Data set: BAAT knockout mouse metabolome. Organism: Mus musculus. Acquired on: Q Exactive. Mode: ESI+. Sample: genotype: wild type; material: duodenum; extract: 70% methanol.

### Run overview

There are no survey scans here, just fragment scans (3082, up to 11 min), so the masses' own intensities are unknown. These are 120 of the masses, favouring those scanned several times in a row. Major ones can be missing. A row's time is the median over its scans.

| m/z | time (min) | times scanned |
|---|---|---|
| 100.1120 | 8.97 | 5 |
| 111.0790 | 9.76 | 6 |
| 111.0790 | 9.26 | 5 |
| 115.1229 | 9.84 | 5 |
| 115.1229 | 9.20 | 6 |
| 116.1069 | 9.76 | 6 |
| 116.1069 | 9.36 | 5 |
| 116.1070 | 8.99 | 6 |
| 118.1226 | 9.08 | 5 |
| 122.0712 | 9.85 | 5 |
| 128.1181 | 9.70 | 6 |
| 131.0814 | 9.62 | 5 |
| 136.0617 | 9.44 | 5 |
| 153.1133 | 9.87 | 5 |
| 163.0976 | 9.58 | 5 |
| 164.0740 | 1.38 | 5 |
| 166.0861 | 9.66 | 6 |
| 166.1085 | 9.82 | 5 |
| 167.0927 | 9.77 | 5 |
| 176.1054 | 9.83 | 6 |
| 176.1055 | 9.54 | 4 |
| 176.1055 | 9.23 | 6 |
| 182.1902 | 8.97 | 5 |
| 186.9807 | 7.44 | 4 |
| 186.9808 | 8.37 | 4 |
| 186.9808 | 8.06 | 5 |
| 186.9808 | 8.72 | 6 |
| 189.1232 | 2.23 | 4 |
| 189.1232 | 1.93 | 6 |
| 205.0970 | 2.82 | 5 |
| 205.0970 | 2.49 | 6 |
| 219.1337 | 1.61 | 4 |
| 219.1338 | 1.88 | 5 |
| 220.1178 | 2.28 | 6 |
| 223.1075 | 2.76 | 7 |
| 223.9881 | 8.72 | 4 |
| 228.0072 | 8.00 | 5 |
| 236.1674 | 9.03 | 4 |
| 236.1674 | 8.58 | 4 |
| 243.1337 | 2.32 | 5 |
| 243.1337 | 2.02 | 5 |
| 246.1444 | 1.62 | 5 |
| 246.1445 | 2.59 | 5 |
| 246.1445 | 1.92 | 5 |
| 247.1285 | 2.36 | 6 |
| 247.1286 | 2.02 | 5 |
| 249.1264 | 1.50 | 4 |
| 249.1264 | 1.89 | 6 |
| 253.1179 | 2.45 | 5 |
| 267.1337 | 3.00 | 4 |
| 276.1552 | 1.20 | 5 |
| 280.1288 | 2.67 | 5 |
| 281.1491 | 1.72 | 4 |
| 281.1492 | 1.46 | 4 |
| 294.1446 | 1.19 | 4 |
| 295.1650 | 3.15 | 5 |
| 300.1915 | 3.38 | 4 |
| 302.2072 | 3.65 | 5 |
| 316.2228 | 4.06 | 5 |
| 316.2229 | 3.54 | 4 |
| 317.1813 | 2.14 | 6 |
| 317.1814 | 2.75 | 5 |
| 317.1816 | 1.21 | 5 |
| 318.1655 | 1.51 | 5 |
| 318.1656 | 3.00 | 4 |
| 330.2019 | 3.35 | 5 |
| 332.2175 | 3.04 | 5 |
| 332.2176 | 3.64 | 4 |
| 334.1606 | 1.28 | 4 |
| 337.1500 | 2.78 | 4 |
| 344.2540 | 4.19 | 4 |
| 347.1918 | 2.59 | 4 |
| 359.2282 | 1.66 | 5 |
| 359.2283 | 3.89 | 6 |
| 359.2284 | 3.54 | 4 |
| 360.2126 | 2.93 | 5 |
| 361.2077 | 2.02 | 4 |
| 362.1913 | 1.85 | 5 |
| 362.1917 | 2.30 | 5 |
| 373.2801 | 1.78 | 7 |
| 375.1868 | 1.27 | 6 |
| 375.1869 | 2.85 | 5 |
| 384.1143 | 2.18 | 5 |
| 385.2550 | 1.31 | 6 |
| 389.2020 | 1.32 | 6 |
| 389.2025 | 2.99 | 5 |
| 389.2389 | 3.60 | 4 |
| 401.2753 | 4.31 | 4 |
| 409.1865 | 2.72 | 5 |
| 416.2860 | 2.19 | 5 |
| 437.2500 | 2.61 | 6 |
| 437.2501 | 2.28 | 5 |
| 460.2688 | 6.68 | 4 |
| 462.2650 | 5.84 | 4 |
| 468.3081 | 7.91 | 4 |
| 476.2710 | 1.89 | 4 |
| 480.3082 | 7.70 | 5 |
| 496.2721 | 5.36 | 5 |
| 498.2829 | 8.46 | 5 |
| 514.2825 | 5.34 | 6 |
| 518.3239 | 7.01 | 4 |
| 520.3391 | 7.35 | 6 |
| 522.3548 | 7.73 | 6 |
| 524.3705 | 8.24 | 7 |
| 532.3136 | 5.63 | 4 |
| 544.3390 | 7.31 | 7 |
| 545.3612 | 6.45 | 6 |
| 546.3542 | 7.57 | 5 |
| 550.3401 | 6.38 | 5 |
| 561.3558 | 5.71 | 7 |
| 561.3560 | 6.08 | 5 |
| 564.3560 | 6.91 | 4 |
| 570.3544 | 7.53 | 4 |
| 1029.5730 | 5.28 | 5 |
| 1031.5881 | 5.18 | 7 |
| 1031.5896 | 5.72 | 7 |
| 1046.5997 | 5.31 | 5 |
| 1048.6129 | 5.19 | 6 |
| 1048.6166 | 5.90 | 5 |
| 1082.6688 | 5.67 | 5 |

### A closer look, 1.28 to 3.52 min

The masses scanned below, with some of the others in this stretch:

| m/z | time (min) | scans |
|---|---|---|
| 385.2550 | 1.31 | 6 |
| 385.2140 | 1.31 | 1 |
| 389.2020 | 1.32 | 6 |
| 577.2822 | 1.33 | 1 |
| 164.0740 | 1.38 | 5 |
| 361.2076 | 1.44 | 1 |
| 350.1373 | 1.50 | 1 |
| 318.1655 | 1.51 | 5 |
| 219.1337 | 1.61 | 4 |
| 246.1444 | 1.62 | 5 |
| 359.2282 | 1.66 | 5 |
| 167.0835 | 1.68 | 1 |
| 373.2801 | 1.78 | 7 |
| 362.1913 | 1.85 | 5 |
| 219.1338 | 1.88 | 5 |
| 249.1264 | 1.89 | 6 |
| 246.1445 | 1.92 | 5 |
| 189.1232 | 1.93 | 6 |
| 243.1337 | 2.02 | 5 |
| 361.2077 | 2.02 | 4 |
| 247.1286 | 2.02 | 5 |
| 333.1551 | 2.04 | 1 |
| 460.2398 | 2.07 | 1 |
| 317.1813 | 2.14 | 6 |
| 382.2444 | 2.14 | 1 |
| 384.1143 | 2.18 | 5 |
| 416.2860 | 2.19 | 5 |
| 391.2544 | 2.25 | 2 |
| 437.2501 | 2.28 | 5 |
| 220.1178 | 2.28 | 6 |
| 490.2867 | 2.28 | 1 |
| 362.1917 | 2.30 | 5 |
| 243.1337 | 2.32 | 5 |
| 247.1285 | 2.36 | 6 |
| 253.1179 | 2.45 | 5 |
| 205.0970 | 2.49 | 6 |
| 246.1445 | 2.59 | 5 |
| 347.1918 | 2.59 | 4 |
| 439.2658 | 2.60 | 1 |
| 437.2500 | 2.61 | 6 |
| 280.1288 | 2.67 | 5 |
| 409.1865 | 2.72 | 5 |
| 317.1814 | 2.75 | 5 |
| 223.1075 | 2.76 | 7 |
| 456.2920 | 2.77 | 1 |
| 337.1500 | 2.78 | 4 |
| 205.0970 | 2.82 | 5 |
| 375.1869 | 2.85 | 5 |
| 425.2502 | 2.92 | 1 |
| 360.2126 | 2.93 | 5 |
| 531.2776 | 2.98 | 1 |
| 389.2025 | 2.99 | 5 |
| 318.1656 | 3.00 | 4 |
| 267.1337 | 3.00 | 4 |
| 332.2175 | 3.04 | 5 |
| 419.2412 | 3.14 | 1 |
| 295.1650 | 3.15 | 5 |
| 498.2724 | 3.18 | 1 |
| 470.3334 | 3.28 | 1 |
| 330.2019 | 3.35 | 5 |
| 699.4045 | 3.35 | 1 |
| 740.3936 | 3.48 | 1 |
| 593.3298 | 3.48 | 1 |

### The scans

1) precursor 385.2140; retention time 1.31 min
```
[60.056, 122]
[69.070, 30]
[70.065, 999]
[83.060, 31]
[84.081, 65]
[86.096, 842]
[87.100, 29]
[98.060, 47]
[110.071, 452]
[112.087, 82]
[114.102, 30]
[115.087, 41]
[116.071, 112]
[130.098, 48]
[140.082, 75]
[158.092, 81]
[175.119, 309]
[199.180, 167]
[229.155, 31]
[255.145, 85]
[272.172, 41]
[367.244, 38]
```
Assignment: Fragments with one fitting formula: 158.092 C6H12N3O2+, 140.082 C6H10N3O+, 116.071 C5H10NO2+, 112.087 C5H10N3+, 110.071 C5H8N3+, 86.096 C5H12N+, 84.081 C5H10N+, 70.065 C4H8N+.

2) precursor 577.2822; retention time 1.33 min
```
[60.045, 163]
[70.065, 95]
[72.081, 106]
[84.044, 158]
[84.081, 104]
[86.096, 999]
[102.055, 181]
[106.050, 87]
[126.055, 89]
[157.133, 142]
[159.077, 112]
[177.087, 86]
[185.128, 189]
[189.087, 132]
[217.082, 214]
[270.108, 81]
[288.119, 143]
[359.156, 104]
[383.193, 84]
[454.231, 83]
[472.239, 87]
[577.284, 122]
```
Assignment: Fragments with one fitting formula: 159.077 C6H11N2O3+, 157.133 C8H17N2O+, 126.055 C6H8NO2+, 106.050 C3H8NO3+, 102.055 C4H8NO2+, 86.096 C5H12N+, 84.081 C5H10N+, 84.044 C4H6NO+, 72.081 C4H10N+, 70.065 C4H8N+, 60.045 C2H6NO+. Tentative formulas, best first: C23H41N6O11+, score 0.27.

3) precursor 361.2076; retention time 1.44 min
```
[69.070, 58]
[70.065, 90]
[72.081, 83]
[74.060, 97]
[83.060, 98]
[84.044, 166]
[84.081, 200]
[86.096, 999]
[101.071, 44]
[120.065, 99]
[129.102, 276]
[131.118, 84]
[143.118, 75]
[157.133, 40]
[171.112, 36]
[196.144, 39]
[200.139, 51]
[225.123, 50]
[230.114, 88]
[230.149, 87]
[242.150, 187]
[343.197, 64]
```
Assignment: Tentatively Leu-Gln-Thr, CC(C)CC(N)C(=O)NC(CCC(N)=O)C(=O)NC(C(=O)O)C(C)O or a related isomer (C15H28N4O6, [M+H]+). (p = 0.52).
Peak formulas, by exact mass:
- 69.070 C5H9+
- 70.065 C4H8N+
- 72.081 C4H10N+
- 74.060 C3H8NO+
- 83.060 C4H7N2+
- 84.044 C4H6NO+
- 84.081 C5H10N+
- 86.096 C5H12N+
- 101.071 C4H9N2O+
- 120.065 C4H10NO3+
- 129.102 C6H13N2O+
- 131.118 C6H15N2O+
- 143.118 C7H15N2O+
- 157.133 C8H17N2O+
- 200.139 C9H18N3O2+
- 225.123 C11H17N2O3+
- 230.114 C9H16N3O4+
- 230.149 C10H20N3O3+
- 242.150 C11H20N3O3+
- 343.197 C15H27N4O5+ (loss of H2O)
Structure candidates for C15H28N4O6 [M+H]+, most likely first:
- Leu-Gln-Thr, CC(C)CC(N)C(=O)NC(CCC(N)=O)C(=O)NC(C(=O)O)C(C)O (0.29)
- Leu-Thr-Gln, CC(C)CC(N)C(=O)NC(C(=O)NC(CCC(N)=O)C(=O)O)C(C)O (0.05)
- Ile-Gln-Thr, CCC(C)C(N)C(=O)NC(CCC(N)=O)C(=O)NC(C(=O)O)C(C)O (0.05)
- not listed (0.61)

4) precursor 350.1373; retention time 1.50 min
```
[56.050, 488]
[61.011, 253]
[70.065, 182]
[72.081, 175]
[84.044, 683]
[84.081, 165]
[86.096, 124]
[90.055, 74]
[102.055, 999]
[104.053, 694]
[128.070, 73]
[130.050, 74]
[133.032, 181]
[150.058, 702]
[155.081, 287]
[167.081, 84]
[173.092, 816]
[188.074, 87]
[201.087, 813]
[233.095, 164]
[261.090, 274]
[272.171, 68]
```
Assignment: Tentatively Glu-Ala-Met, CSCCC(NC(=O)C(C)NC(=O)C(N)CCC(=O)O)C(=O)O or a related isomer (C13H23N3O6S, [M+H]+). (p = 0.50).
Peak formulas, by exact mass:
- 56.050 C3H6N+
- 61.011 C2H5S+
- 70.065 C4H8N+
- 72.081 C4H10N+
- 84.044 C4H6NO+
- 84.081 C5H10N+
- 86.096 C5H12N+
- 90.055 C3H8NO2+
- 102.055 C4H8NO2+
- 104.053 C4H10NS+
- 128.070 C6H10NO2+
- 130.050 C5H8NO3+
- 133.032 C5H9O2S+
- 150.058 C5H12NO2S+
- 155.081 C7H11N2O2+
- 167.081 C8H11N2O2+
- 173.092 C7H13N2O3+
- 188.074 C8H14NO2S+
- 201.087 C8H13N2O4+
- 233.095 C9H17N2O3S+
- 261.090 C10H17N2O4S+ (loss of C3H7NO2)

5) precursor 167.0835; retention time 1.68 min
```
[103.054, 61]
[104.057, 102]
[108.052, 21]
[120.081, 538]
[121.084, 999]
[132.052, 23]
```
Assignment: Fragments with one fitting formula: 103.054 C8H7+.

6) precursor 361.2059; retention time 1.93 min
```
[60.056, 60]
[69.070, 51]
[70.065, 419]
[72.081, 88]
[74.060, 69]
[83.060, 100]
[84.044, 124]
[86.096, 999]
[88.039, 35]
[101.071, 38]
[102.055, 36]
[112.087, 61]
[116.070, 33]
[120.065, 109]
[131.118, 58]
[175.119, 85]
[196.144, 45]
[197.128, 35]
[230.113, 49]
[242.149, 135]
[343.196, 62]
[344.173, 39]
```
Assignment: Tentatively Ile-Gln-Thr, CCC(C)C(N)C(=O)NC(CCC(N)=O)C(=O)NC(C(=O)O)C(C)O or a related isomer (C15H28N4O6, [M+H]+). (p = 0.51).
Peak formulas, by exact mass:
- 69.070 C5H9+
- 70.065 C4H8N+
- 72.081 C4H10N+
- 74.060 C3H8NO+
- 83.060 C4H7N2+
- 84.044 C4H6NO+
- 86.096 C5H12N+
- 112.087 C5H10N3+
- 120.065 C4H10NO3+
- 131.118 C6H15N2O+
- 175.119 C6H15N4O2+
- 196.144 C10H18N3O+
- 230.113 C9H16N3O4+
- 242.149 C11H20N3O3+
Structure candidates for C15H28N4O6 [M+H]+, most likely first:
- Ile-Gln-Thr, CCC(C)C(N)C(=O)NC(CCC(N)=O)C(=O)NC(C(=O)O)C(C)O (0.25)
- Leu-Gln-Thr, CC(C)CC(N)C(=O)NC(CCC(N)=O)C(=O)NC(C(=O)O)C(C)O (0.07)
- not listed (0.68)

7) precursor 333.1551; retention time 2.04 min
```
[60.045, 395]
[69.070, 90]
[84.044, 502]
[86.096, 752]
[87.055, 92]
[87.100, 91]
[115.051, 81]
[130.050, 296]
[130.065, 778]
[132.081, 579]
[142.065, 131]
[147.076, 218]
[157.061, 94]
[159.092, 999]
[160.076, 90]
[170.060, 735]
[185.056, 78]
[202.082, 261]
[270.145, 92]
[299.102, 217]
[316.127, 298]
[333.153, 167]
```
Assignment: Tentatively tryptophylglutamine, NC(=O)CCC(NC(=O)C(N)Cc1c[nH]c2ccccc12)C(=O)O or a related isomer (C16H20N4O4, [M+H]+). (p = 0.52). Class: Carboxylic acids and derivatives.
Peak formulas, by exact mass:
- 60.045 C2H6NO+
- 69.070 C5H9+
- 84.044 C4H6NO+
- 86.096 C5H12N+
- 87.055 C3H7N2O+
- 115.051 C4H7N2O2+
- 130.050 C5H8NO3+
- 130.065 C9H8N+
- 132.081 C9H10N+
- 142.065 C10H8N+
- 147.076 C5H11N2O3+
- 157.061 C6H9N2O3+
- 159.092 C10H11N2+
- 160.076 C10H10NO+
- 170.060 C11H8NO+
- 185.056 C7H9N2O4+
- 202.082 C7H12N3O4+
- 333.153 C16H21N4O4+ precursor

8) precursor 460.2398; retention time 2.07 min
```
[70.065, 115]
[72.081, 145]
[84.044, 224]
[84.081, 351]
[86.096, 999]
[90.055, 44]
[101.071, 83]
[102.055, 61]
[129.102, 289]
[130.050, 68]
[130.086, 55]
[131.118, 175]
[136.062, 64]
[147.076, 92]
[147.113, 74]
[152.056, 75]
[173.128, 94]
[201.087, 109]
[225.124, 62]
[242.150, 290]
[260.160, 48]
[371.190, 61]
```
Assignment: Ion formula probably C19H34N5O8+. The call may need more than this one scan. (p = 0.60).
Peak formulas, by exact mass:
- 70.065 C4H8N+
- 72.081 C4H10N+
- 84.044 C4H6NO+
- 84.081 C5H10N+
- 86.096 C5H12N+
- 90.055 C3H8NO2+
- 101.071 C4H9N2O+
- 102.055 C4H8NO2+
- 129.102 C6H13N2O+
- 130.050 C5H8NO3+
- 130.086 C6H12NO2+
- 131.118 C6H15N2O+
- 136.062 C5H6N5+
- 147.076 C5H11N2O3+
- 147.113 C6H15N2O2+
- 152.056 C5H6N5O+
- 173.128 C8H17N2O2+
- 201.087 C8H13N2O4+
- 225.124 C11H17N2O3+
- 242.150 C11H20N3O3+
- 260.160 C11H22N3O4+

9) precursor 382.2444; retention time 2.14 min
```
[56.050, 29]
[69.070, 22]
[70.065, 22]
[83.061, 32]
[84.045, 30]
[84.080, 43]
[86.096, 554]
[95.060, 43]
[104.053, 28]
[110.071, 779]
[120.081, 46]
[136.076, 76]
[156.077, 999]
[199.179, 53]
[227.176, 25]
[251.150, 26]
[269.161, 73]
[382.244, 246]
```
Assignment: Tentatively CCC(C)C(NC(=O)C(N)CC(C)C)C(=O)NC(Cc1cnc[nH]1)C(=O)O or a related isomer (C18H31N5O4, [M+H]+). (p = 0.52). Class: Polypeptides.
Peak formulas, by exact mass:
- 84.080 C5H10N+
- 86.096 C5H12N+
- 95.060 C5H7N2+
- 110.071 C5H8N3+
- 120.081 C8H10N+
- 136.076 C8H10NO+
- 156.077 C6H10N3O2+
- 199.179 C11H23N2O+
- 269.161 C12H21N4O3+
- 382.244 C18H32N5O4+ precursor

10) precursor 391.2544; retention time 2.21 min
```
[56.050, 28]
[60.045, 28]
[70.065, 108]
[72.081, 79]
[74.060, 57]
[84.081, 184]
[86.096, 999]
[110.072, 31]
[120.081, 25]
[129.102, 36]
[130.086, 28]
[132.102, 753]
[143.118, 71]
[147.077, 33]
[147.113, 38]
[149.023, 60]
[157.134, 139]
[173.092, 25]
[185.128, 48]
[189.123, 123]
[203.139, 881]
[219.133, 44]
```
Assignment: Tentative formulas, best first: C17H35N4O6+, score 0.88. Top candidate: [M+H]+ of C17H34N4O6. If C17H35N4O6+: fragment formulas: 219.133 C9H19N2O4+, 203.139 C9H19N2O3+, 189.123 C8H17N2O3+, 185.128 C9H17N2O2+, 157.134 C8H17N2O+, 149.023 C8H5O3+, 143.118 C7H15N2O+, 132.102 C6H14NO2+, 86.096 C5H12N+, 84.081 C5H10N+, 74.060 C3H8NO+, 72.081 C4H10N+, 70.065 C4H8N+.

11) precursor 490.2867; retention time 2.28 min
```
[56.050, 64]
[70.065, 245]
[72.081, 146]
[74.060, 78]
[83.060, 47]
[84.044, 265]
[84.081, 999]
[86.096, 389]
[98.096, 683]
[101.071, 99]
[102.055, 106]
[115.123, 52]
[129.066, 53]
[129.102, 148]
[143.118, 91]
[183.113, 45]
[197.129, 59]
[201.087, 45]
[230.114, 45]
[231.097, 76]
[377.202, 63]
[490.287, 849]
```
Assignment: Likely formula C21H39N5O8 ([M+H]+, ion C21H40N5O8+). (p = 0.82).
Peak formulas, by exact mass:
- 56.050 C3H6N+
- 70.065 C4H8N+
- 72.081 C4H10N+
- 74.060 C3H8NO+
- 83.060 C4H7N2+
- 84.044 C4H6NO+
- 84.081 C5H10N+
- 86.096 C5H12N+
- 98.096 C6H12N+
- 101.071 C4H9N2O+
- 102.055 C4H8NO2+
- 115.123 C6H15N2+
- 129.066 C5H9N2O2+
- 129.102 C6H13N2O+
- 143.118 C7H15N2O+
- 183.113 C9H15N2O2+
- 197.129 C10H17N2O2+
- 201.087 C8H13N2O4+
- 230.114 C9H16N3O4+
- 231.097 C9H15N2O5+
- 377.202 C15H29N4O7+
- 490.287 C21H40N5O8+ precursor

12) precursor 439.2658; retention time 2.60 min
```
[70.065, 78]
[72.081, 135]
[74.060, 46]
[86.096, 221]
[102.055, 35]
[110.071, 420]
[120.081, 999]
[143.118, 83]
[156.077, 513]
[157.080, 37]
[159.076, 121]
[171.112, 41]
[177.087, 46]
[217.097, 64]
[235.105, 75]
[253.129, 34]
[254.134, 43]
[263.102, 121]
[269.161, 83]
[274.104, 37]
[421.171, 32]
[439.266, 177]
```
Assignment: Fragments with one fitting formula: 159.076 C6H11N2O3+, 156.077 C6H10N3O2+, 143.118 C7H15N2O+, 120.081 C8H10N+, 110.071 C5H8N3+, 86.096 C5H12N+, 72.081 C4H10N+, 70.065 C4H8N+. Tentative formulas, best first: C20H35N6O5+, score 0.32.

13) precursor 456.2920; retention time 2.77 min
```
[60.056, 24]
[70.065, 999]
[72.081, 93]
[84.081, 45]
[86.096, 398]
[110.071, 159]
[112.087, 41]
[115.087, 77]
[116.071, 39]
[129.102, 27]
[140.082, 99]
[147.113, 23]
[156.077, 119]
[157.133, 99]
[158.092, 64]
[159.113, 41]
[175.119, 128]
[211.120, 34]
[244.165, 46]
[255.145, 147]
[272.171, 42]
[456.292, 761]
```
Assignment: Fragments with one fitting formula: 158.092 C6H12N3O2+, 157.133 C8H17N2O+, 156.077 C6H10N3O2+, 140.082 C6H10N3O+, 115.087 C5H11N2O+, 110.071 C5H8N3+, 86.096 C5H12N+, 72.081 C4H10N+, 70.065 C4H8N+.

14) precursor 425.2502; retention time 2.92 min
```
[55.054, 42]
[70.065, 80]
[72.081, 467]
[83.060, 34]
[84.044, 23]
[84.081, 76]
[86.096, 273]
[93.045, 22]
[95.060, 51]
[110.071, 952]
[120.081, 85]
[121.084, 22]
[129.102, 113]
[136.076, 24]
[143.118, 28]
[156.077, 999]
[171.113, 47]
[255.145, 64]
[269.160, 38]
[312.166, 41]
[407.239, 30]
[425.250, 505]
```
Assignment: Ion formula probably C19H33N6O5+. (p = 0.71).
Peak formulas, by exact mass:
- 55.054 C4H7+
- 70.065 C4H8N+
- 72.081 C4H10N+
- 84.081 C5H10N+
- 86.096 C5H12N+
- 95.060 C5H7N2+
- 110.071 C5H8N3+
- 120.081 C8H10N+
- 129.102 C6H13N2O+
- 156.077 C6H10N3O2+
- 171.113 C8H15N2O2+
- 255.145 C11H19N4O3+
- 312.166 C13H22N5O4+
- 425.250 C19H33N6O5+ precursor

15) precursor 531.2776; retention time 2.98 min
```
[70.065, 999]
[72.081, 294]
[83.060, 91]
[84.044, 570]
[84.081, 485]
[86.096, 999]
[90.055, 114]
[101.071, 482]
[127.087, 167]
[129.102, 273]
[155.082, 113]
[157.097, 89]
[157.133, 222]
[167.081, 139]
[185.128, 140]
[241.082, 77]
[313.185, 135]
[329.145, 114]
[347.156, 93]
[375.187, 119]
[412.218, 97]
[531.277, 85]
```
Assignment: Ion formula probably C22H39N6O9+. This ion alone may not settle the call. (p = 0.76).
Peak formulas, by exact mass:
- 70.065 C4H8N+
- 72.081 C4H10N+
- 83.060 C4H7N2+
- 84.044 C4H6NO+
- 84.081 C5H10N+
- 86.096 C5H12N+
- 90.055 C3H8NO2+
- 101.071 C4H9N2O+
- 127.087 C6H11N2O+
- 129.102 C6H13N2O+
- 155.082 C7H11N2O2+
- 157.097 C7H13N2O2+
- 157.133 C8H17N2O+
- 167.081 C8H11N2O2+
- 185.128 C9H17N2O2+
- 241.082 C10H13N2O5+
- 313.185 C13H29O8+
- 329.145 C13H21N4O6+
- 347.156 C13H23N4O7+
- 375.187 C15H27N4O7+
- 412.218 C18H30N5O6+
- 531.277 C22H39N6O9+ precursor

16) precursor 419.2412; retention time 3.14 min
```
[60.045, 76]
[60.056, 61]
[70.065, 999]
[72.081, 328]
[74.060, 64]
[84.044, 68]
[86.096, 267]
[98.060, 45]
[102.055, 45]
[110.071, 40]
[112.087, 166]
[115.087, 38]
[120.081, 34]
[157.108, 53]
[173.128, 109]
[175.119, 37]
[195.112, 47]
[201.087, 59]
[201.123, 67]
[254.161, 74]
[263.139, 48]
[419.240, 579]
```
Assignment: Likely formula C20H30N6O4 ([M+H]+, ion C20H31N6O4+). (p = 0.89).
Peak formulas, by exact mass:
- 60.045 C2H6NO+
- 70.065 C4H8N+
- 72.081 C4H10N+
- 74.060 C3H8NO+
- 84.044 C4H6NO+
- 86.096 C5H12N+
- 98.060 C5H8NO+
- 102.055 C4H8NO2+
- 110.071 C5H8N3+
- 112.087 C5H10N3+
- 157.108 C6H13N4O+
- 173.128 C8H17N2O2+
- 195.112 C10H15N2O2+
- 201.087 C8H13N2O4+
- 201.123 C9H17N2O3+
- 254.161 C11H20N5O2+
- 263.139 C14H19N2O3+
- 419.240 C20H31N6O4+ precursor
Structure candidates for C20H30N6O4 [M+H]+, most likely first:
- Pro-Arg-Phe, NC(N)=NCCCC(NC(=O)C1CCCN1)C(=O)NC(Cc1ccccc1)C(=O)O (0.19)
- not listed (0.81)

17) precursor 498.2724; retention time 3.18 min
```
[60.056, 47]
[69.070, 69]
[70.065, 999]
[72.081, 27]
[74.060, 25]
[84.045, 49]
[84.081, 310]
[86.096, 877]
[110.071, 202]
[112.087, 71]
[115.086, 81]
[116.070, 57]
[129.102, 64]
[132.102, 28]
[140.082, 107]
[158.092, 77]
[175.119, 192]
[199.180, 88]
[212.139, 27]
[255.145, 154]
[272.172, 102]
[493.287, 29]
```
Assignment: Fragments with one fitting formula: 158.092 C6H12N3O2+, 140.082 C6H10N3O+, 129.102 C6H13N2O+, 116.070 C5H10NO2+, 115.086 C5H11N2O+, 112.087 C5H10N3+, 110.071 C5H8N3+, 86.096 C5H12N+, 84.081 C5H10N+, 70.065 C4H8N+, 69.070 C5H9+.

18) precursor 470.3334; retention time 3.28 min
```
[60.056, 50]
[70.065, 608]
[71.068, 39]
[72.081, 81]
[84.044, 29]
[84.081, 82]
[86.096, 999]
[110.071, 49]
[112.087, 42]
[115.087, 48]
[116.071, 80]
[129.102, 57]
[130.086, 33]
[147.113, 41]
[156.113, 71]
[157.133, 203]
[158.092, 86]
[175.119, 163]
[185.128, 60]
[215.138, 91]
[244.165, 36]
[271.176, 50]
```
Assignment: Likely formula C23H43N5O5 ([M+H]+, ion C23H44N5O5+). (p = 0.90). Class: Polypeptides. This scan alone may not settle the call.
Peak formulas, by exact mass:
- 70.065 C4H8N+
- 72.081 C4H10N+
- 84.081 C5H10N+
- 86.096 C5H12N+
- 110.071 C5H8N3+
- 112.087 C5H10N3+
- 115.087 C5H11N2O+
- 116.071 C5H10NO2+
- 129.102 C6H13N2O+
- 147.113 C6H15N2O2+
- 156.113 C7H14N3O+
- 157.133 C8H17N2O+
- 158.092 C6H12N3O2+
- 175.119 C6H15N4O2+
- 185.128 C9H17N2O2+
- 215.138 C10H19N2O3+
- 271.176 C12H23N4O3+

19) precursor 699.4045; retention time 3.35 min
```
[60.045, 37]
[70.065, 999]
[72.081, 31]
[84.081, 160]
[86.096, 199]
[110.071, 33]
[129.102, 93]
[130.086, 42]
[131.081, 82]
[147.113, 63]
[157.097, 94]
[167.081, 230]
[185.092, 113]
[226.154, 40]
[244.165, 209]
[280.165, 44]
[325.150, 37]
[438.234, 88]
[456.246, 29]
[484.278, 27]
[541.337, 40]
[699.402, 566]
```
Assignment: Ion formula probably C31H55N8O10+. (p = 0.72).
Peak formulas, by exact mass:
- 70.065 C4H8N+
- 84.081 C5H10N+
- 86.096 C5H12N+
- 129.102 C6H13N2O+
- 130.086 C6H12NO2+
- 131.081 C5H11N2O2+
- 147.113 C6H15N2O2+
- 157.097 C7H13N2O2+
- 167.081 C8H11N2O2+
- 185.092 C8H13N2O3+
- 226.154 C11H20N3O2+
- 244.165 C11H22N3O3+
- 280.165 C14H22N3O3+
- 699.402 C31H55N8O10+ precursor

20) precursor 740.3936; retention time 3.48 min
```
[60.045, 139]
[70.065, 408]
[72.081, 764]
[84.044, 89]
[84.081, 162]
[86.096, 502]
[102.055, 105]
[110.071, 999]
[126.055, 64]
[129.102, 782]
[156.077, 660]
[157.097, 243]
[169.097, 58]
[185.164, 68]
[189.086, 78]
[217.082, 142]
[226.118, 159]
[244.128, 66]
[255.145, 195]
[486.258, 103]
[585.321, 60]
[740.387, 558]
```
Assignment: Fragments with one fitting formula: 169.097 C8H13N2O2+, 157.097 C7H13N2O2+, 156.077 C6H10N3O2+, 129.102 C6H13N2O+, 126.055 C6H8NO2+, 110.071 C5H8N3+, 102.055 C4H8NO2+, 86.096 C5H12N+, 84.081 C5H10N+, 84.044 C4H6NO+, 72.081 C4H10N+, 70.065 C4H8N+, 60.045 C2H6NO+.

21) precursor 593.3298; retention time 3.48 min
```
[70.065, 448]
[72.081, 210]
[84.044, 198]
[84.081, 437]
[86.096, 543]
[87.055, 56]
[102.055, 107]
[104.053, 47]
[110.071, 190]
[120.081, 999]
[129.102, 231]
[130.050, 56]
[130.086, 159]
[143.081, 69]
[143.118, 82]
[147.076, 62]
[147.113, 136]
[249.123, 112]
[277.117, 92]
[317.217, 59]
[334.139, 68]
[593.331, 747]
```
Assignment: Ion formula probably C28H45N6O8+. This ion alone may not settle the call. (p = 0.55).
Peak formulas, by exact mass:
- 70.065 C4H8N+
- 72.081 C4H10N+
- 84.044 C4H6NO+
- 84.081 C5H10N+
- 86.096 C5H12N+
- 87.055 C3H7N2O+
- 102.055 C4H8NO2+
- 110.071 C5H8N3+
- 120.081 C8H10N+
- 129.102 C6H13N2O+
- 130.050 C5H8NO3+
- 130.086 C6H12NO2+
- 143.081 C6H11N2O2+
- 143.118 C7H15N2O+
- 147.076 C5H11N2O3+
- 147.113 C6H15N2O2+
- 249.123 C13H17N2O3+
- 277.117 C14H17N2O4+
- 317.217 C14H29N4O4+
- 334.139 C16H20N3O5+
- 593.331 C28H45N6O8+ precursor

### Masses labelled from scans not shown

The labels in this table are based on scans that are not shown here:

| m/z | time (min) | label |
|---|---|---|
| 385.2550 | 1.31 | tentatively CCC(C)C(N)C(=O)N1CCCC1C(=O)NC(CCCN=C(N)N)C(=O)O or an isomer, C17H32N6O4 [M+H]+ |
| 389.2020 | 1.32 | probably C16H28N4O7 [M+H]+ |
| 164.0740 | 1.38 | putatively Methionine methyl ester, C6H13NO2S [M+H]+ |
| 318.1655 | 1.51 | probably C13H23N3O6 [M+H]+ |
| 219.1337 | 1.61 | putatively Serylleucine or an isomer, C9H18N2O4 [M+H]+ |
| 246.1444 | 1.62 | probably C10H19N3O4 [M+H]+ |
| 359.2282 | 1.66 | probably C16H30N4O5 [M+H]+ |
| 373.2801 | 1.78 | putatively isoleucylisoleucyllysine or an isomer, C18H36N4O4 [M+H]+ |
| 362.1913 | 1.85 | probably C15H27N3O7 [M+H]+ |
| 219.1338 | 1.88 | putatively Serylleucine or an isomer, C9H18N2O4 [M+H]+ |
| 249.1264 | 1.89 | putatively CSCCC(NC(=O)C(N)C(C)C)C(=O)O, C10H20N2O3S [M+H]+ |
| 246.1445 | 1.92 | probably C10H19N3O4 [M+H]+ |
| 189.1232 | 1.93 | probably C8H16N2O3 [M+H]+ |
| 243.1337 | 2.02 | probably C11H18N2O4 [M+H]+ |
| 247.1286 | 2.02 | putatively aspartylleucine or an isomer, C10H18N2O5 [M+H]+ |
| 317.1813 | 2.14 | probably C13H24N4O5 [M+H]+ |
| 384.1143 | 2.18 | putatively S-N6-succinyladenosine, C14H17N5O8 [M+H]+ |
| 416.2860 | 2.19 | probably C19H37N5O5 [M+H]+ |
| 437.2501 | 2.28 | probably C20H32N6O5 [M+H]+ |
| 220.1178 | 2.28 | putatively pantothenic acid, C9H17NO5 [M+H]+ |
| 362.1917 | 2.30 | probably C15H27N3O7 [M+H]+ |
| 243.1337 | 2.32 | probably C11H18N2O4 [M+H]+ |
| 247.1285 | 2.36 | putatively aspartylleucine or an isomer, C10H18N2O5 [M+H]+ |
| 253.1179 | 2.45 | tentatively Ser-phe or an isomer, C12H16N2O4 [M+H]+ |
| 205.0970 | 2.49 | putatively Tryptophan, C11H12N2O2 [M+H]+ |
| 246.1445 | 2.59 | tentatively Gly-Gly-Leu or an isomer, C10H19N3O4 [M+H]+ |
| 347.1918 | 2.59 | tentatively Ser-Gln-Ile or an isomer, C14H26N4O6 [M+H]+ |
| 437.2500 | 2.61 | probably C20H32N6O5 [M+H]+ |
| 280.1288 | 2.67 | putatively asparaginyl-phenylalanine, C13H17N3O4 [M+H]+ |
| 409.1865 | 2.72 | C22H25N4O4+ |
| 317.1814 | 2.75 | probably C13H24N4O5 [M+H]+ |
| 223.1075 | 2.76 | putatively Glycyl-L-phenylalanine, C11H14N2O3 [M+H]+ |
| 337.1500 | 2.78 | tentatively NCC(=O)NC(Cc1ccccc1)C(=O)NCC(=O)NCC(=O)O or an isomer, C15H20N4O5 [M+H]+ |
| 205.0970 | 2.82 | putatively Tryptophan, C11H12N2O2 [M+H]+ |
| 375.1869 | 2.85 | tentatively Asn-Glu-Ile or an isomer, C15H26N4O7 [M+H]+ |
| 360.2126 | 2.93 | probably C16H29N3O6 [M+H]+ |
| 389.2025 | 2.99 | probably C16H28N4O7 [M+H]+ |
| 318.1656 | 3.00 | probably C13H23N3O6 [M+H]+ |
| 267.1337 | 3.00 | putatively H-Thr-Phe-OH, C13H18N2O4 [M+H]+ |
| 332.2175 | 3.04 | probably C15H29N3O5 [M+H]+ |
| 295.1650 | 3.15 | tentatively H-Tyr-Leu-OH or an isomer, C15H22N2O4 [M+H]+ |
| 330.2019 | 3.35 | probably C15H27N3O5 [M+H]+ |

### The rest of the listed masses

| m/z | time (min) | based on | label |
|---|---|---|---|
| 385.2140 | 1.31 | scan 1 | not assigned |
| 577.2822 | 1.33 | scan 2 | not assigned |
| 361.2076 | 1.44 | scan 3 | tentatively Leu-Gln-Thr or an isomer, C15H28N4O6 [M+H]+ |
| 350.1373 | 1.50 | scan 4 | tentatively Glu-Ala-Met or an isomer, C13H23N3O6S [M+H]+ |
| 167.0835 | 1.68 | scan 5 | not assigned |
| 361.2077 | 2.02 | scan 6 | tentatively Ile-Gln-Thr or an isomer, C15H28N4O6 [M+H]+ |
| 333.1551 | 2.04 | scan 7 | tentatively tryptophylglutamine or an isomer, C16H20N4O4 [M+H]+ |
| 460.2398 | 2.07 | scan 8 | tentatively C19H34N5O8+ |
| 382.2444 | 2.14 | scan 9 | tentatively CCC(C)C(NC(=O)C(N)CC(C)C)C(=O)NC(Cc1cnc[nH]1)C(=O)O or an isomer, C18H31N5O4 [M+H]+ |
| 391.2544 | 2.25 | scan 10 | not assigned |
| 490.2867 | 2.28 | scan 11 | probably C21H39N5O8 [M+H]+ |
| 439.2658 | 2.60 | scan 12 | not assigned |
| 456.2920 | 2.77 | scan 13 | not assigned |
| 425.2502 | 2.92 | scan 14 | tentatively C19H33N6O5+ |
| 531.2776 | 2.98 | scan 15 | tentatively C22H39N6O9+ |
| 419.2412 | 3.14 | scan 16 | probably C20H30N6O4 [M+H]+ |
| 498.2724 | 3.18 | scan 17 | not assigned |
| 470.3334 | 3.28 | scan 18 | probably C23H43N5O5 [M+H]+ |
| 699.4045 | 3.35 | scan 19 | tentatively C31H55N8O10+ |
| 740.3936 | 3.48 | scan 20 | not assigned |
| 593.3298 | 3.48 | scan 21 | tentatively C28H45N6O8+ |